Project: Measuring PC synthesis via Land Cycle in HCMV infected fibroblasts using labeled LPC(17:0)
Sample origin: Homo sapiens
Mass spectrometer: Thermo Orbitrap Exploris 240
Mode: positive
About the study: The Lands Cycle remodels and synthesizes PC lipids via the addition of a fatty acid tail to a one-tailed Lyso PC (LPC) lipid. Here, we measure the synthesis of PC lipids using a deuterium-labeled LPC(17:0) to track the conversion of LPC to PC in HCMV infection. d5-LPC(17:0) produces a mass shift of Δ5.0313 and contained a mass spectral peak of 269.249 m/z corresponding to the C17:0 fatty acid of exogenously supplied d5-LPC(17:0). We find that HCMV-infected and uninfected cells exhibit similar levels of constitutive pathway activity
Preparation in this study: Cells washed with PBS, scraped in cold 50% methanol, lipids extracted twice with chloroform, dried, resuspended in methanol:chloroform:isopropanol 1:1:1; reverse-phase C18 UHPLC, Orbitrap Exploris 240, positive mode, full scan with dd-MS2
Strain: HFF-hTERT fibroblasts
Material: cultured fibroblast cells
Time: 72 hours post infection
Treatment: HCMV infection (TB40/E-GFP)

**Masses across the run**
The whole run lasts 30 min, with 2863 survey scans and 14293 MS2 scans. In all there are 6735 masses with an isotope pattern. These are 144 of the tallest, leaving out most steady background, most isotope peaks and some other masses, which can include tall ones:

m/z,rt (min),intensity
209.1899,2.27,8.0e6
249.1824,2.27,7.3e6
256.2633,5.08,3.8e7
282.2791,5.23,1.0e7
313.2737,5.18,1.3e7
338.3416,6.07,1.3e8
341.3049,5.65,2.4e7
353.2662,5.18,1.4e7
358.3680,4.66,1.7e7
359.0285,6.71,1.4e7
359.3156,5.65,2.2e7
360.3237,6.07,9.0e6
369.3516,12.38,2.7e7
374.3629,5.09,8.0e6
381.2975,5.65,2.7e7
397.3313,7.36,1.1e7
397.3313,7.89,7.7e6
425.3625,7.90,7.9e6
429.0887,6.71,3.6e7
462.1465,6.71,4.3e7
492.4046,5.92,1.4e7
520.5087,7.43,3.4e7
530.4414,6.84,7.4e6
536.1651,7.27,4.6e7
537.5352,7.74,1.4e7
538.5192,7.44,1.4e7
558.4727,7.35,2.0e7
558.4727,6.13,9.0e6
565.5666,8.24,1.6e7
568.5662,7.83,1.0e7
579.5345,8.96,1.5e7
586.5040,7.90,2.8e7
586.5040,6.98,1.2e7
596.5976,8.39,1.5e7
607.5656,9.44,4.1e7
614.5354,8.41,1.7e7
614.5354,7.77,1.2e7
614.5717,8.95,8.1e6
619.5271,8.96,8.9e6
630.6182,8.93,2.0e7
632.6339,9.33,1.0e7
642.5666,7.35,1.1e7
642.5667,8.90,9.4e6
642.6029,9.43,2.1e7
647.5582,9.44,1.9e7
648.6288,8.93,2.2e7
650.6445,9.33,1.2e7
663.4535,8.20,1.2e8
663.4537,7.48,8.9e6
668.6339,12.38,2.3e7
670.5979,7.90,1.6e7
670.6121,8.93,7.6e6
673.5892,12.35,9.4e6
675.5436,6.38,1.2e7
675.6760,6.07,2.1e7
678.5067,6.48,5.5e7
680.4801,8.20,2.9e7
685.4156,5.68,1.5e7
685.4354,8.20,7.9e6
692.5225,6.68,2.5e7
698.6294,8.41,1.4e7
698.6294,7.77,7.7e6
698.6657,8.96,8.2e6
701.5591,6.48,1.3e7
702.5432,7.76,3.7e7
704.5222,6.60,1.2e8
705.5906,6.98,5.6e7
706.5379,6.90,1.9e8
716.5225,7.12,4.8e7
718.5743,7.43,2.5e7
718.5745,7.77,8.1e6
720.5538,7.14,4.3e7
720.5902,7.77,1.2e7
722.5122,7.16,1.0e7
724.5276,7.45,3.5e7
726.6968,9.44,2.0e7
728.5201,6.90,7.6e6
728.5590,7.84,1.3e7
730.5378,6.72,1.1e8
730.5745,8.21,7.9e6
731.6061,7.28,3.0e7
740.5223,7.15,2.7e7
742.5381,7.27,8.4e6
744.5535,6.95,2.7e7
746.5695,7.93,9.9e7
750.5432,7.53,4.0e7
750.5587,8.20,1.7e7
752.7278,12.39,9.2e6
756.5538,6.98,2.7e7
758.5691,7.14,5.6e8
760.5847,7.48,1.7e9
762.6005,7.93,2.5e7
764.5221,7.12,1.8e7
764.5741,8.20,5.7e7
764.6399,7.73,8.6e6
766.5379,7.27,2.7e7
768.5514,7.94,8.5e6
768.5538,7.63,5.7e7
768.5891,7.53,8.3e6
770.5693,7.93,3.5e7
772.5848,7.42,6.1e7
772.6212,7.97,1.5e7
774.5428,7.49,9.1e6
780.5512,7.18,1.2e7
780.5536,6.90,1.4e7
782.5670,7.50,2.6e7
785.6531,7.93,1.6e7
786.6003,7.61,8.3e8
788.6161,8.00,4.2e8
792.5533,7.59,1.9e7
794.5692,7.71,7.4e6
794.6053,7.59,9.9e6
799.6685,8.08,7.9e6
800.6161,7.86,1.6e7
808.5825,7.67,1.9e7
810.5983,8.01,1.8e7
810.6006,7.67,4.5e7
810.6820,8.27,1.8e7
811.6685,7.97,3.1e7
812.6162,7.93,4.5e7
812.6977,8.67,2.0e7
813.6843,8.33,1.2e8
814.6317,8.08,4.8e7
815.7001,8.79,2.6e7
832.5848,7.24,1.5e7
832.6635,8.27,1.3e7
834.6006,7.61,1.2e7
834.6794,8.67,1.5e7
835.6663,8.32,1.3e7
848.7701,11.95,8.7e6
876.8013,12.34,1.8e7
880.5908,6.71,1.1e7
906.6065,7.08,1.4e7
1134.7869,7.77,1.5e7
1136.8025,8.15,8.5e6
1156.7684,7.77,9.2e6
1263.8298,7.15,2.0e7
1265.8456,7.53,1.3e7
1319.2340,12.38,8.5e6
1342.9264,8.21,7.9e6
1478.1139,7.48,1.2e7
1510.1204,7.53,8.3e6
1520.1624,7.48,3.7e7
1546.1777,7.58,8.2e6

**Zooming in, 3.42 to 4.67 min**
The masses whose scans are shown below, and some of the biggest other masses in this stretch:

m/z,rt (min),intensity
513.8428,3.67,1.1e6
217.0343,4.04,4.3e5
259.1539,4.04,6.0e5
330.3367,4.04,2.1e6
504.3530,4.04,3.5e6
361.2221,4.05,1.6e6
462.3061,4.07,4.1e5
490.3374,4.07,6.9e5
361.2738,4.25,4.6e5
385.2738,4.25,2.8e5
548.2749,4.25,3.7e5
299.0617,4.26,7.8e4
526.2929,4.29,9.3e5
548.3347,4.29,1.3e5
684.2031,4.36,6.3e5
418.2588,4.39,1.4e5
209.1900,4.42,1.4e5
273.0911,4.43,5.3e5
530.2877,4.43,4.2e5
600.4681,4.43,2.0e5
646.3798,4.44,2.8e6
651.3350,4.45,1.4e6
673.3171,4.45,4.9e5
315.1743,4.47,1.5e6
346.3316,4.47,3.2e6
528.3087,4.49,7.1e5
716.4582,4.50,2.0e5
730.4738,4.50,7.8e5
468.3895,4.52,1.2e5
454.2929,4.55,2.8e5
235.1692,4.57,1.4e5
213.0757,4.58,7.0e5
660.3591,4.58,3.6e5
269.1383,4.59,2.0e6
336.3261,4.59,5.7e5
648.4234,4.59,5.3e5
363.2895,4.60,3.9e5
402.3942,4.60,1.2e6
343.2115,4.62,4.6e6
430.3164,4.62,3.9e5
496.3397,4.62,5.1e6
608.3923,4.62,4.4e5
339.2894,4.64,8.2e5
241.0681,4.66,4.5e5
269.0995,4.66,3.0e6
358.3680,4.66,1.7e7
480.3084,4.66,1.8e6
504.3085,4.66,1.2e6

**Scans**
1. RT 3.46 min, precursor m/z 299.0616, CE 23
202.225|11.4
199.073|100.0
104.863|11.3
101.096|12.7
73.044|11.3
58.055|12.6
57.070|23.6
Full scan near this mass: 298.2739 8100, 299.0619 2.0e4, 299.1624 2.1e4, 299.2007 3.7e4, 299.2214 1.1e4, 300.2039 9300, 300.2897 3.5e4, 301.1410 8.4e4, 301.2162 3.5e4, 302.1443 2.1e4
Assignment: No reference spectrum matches. Formula: undetermined. The spectrum may be mixed.

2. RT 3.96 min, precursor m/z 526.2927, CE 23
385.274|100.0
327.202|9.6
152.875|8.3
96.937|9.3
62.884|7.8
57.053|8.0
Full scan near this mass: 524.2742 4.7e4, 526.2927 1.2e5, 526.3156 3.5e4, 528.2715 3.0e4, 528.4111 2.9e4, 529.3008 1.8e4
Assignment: Lipid: LPE 22:6 (C27H44NO7P, [M+H]+).

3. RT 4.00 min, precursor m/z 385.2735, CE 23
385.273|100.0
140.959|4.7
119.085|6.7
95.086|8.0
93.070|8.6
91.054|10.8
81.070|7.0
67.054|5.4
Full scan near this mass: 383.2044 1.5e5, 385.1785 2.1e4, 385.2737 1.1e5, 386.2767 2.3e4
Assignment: Elutes with scan 2, which has this ion among its fragments, so it may be a piece broken off in the ion source. Going by this scan only: Ion formula C25H37O3+; adduct and structure open. Possibly formed in the source. (p = 0.99)

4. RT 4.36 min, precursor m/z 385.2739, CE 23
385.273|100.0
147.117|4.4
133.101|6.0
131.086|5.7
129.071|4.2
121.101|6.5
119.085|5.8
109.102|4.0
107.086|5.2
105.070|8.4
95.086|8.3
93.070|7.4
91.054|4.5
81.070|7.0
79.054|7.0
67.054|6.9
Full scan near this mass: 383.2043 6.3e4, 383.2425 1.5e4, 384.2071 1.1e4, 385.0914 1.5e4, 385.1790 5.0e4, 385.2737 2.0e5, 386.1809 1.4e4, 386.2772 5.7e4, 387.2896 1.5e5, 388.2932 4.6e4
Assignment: This mass peaks at the same time as that of scan 2, whose fragments include this mass, so it may be a piece formed before the scan. Without that clue: Ion formula C25H37O3+; adduct and structure open. (p = 1.00)

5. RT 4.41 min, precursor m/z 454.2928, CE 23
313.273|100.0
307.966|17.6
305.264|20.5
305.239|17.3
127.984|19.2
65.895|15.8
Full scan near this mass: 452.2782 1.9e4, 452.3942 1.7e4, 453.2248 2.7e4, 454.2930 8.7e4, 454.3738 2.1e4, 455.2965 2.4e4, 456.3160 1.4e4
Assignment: [M+H]+ of LPE 16:0, C21H44NO7P (rule-based lipid annotation). The spectrum gives chain length, not branching or attachment site.

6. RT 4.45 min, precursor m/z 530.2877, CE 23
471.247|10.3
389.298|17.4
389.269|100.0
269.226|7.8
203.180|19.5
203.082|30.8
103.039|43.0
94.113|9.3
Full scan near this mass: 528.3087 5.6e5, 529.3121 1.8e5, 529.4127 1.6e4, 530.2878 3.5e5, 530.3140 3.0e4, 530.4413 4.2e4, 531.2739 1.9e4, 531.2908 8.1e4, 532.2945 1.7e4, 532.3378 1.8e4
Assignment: Ion formula C26H45NO8P+; adduct and structure open. (p = 0.97) Likely class: Glycerophospholipids.

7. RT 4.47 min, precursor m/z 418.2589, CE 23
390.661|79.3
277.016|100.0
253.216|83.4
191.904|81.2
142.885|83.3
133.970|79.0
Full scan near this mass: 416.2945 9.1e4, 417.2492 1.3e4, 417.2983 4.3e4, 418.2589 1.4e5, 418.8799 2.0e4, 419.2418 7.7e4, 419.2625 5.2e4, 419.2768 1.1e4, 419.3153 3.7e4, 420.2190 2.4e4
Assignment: Best ion formula, uncertain: C24H36NO5+. A better scan would help confirm this. Much of the strong signal is not assigned to this ion.

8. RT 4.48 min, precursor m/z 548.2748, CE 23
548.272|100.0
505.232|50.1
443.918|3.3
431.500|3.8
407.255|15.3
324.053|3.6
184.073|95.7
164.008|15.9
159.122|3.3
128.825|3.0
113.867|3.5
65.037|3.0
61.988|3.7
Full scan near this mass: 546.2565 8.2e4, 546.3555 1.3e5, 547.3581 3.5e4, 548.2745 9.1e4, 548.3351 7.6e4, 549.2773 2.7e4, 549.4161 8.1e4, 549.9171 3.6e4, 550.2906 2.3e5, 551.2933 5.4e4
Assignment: This mass peaks at the same time as that of scan 2, and together they fit one molecule, C27H44NO7P, as [M+H]+ there and [M+Na]+ here. That would make the ion C27H44NNaO7P+.

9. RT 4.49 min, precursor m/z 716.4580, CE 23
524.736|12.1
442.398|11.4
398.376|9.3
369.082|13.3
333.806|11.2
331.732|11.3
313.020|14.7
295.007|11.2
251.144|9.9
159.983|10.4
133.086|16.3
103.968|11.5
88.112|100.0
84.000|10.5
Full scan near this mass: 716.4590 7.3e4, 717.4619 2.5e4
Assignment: Best ion formula, uncertain: C37H66NO12+. A better scan would help confirm this. (p = 0.78)

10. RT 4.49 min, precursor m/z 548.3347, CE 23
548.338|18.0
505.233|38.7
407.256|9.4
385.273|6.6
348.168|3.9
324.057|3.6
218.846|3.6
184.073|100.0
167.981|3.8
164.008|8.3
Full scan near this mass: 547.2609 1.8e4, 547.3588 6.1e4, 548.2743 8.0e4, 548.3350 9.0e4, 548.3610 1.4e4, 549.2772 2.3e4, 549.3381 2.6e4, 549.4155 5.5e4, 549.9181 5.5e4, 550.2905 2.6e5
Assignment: Best ion formula, uncertain: C27H51NO8P+. A better scan would help confirm this. (p = 0.81) The spectrum may be mixed.

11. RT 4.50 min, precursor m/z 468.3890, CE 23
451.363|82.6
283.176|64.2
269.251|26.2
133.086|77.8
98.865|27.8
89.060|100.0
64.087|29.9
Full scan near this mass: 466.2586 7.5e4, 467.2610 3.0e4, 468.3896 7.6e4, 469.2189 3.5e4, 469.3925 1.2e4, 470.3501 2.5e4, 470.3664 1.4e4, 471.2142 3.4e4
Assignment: Likely formula C24H50O7 ([M+NH4]+, ion C24H54NO7+). (p = 0.93). Likely class: Organooxygen compounds.
Structure candidates for C24H50O7 [M+NH4]+, most likely first: Hexaethylene glycol monododecyl ether, CCCCCCCCCCCCOCCOCCOCCOCCOCCOCCO, p=0.41; CCCCCCCCCCC(C)OCCOCCOCCOCCOCCOCCO (in silico), p=0.04; CCCCCCCC(CCCC)OCCOCCOCCOCCOCCOCCO, p=0.03; not listed, p=0.52

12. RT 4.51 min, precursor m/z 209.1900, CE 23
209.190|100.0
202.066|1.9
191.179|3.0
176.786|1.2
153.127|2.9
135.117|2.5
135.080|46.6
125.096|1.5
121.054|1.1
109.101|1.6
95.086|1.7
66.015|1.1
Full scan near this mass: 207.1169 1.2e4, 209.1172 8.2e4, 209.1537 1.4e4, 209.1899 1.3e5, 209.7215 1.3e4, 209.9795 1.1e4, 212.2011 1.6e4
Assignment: Best ion formula, uncertain: C14H25O+. A better scan would help confirm this.

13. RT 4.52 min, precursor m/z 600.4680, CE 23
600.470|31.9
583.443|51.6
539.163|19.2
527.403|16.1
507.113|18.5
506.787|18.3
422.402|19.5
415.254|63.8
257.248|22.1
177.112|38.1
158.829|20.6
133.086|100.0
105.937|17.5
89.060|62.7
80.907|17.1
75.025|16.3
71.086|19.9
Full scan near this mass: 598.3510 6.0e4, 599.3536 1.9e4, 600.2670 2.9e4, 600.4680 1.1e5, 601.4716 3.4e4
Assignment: [M+NH4]+ of C30H62O10; probably Polidocanol, CCCCCCCCCCCCOCCOCCOCCOCCOCCOCCOCCOCCOCCO or a near isomer. (p = 0.75)

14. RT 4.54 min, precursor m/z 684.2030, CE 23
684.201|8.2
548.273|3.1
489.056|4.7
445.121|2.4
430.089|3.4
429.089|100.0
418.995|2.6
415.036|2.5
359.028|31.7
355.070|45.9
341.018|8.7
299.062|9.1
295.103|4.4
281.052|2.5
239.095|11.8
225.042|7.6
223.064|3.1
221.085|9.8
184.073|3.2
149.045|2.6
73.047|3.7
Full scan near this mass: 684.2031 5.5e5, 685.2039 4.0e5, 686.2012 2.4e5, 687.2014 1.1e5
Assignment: Likely siloxane background ion. (p = 0.95)

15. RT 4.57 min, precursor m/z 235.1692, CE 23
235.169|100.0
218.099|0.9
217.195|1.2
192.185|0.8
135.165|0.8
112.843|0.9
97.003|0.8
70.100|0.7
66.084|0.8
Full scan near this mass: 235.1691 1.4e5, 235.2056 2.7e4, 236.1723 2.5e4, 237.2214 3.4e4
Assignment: Ion formula C15H23O2+; adduct and structure open. A better scan would help confirm this.

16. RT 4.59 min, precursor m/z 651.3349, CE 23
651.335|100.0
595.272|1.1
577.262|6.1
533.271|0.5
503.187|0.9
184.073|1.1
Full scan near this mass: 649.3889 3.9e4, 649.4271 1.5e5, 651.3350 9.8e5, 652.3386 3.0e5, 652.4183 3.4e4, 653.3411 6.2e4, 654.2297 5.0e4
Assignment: Best ion formula, uncertain: C32H52NaO12+. (p = 0.51)

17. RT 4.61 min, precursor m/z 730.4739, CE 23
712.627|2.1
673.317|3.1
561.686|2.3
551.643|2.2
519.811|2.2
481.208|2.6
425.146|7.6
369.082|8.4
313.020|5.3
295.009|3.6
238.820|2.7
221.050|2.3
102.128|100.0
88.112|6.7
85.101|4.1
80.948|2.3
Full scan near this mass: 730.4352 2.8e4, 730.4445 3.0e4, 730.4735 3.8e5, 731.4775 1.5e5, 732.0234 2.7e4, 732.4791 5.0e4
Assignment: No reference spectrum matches. Formula: undetermined.

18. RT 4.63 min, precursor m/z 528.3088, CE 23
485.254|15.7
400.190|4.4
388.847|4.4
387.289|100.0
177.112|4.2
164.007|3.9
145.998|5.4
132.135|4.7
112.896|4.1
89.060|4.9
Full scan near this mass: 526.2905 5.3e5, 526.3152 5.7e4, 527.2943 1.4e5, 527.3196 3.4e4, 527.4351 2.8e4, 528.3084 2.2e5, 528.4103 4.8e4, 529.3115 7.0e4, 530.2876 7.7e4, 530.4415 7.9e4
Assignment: Fragments are those of a lysophosphatidylethanolamine. Mass fits LPE 22:5, C27H46NO7P, as [M+H]+. Double-bond position and branching are not determined.

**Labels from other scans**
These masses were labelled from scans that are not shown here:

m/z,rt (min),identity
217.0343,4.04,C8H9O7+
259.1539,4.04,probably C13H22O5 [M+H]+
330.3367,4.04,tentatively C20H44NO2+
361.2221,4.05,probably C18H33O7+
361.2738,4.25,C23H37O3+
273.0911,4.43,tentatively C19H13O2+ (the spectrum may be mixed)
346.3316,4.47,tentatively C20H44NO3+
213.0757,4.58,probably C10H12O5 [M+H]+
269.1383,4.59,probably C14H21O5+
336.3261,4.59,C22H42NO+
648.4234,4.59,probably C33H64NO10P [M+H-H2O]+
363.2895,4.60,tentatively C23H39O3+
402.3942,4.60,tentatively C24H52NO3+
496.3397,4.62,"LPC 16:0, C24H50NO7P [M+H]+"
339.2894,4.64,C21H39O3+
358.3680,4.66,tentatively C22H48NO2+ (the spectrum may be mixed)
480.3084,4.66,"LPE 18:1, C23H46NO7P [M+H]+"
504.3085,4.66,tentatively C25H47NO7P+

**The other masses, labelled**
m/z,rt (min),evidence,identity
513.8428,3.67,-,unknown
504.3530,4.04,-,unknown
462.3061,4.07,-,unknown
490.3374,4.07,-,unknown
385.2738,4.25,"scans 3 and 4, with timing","C25H37O3+, probably an in-source fragment of the molecule that gives 526.2929 (LPE 22:6)"
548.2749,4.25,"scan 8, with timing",probably [M+Na]+ of the molecule that gives 526.2929 (LPE 22:6)
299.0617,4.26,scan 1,unknown
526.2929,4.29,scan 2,"LPE 22:6, C27H44NO7P [M+H]+"
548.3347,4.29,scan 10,tentatively C27H51NO8P+ (the spectrum may be mixed)
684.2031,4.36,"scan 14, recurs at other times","probably a siloxane background ion (perhaps background, or a peak's tail)"
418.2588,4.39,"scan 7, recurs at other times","tentatively C24H36NO5+ (the spectrum may be mixed) (perhaps background, or a peak's tail)"
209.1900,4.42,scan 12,tentatively C14H25O+
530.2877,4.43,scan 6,C26H45NO8P+
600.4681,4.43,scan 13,"likely Polidocanol or an isomer, C30H62O10 [M+NH4]+, usually a lab contaminant"
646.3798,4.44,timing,probably [M+NH4]+ of the molecule that gives 651.3350 (tentatively C32H52O12)
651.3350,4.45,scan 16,"tentatively C32H52NaO12+, which with 646.3798 and 673.3171 fits [M+Na]+ of C32H52O12"
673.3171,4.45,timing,probably [M+2Na-H]+ of the molecule that gives 651.3350 (tentatively C32H52O12)
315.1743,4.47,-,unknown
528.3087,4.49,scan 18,"LPE 22:5, C27H46NO7P [M+H]+"
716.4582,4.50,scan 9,tentatively C37H66NO12+
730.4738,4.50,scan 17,unknown
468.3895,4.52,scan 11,probably C24H50O7 [M+NH4]+
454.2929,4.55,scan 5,"LPE 16:0, C21H44NO7P [M+H]+"
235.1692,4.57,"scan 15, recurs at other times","probably C15H23O2+ (perhaps background, or a peak's tail)"
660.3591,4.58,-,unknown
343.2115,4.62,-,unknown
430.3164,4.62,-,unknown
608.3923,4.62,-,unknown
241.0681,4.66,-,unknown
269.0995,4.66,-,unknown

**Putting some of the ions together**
- At 4.29 min, 3 masses probably come from one molecule, LPE 22:6 (C27H44NO7P): 526.2929 [M+H]+, 548.2749 [M+Na]+ and 385.2738 fragment.
- At 4.45 min, 3 masses probably come from one molecule, C32H52O12: 651.3350 [M+Na]+, 646.3798 [M+NH4]+ and 673.3171 [M+2Na-H]+.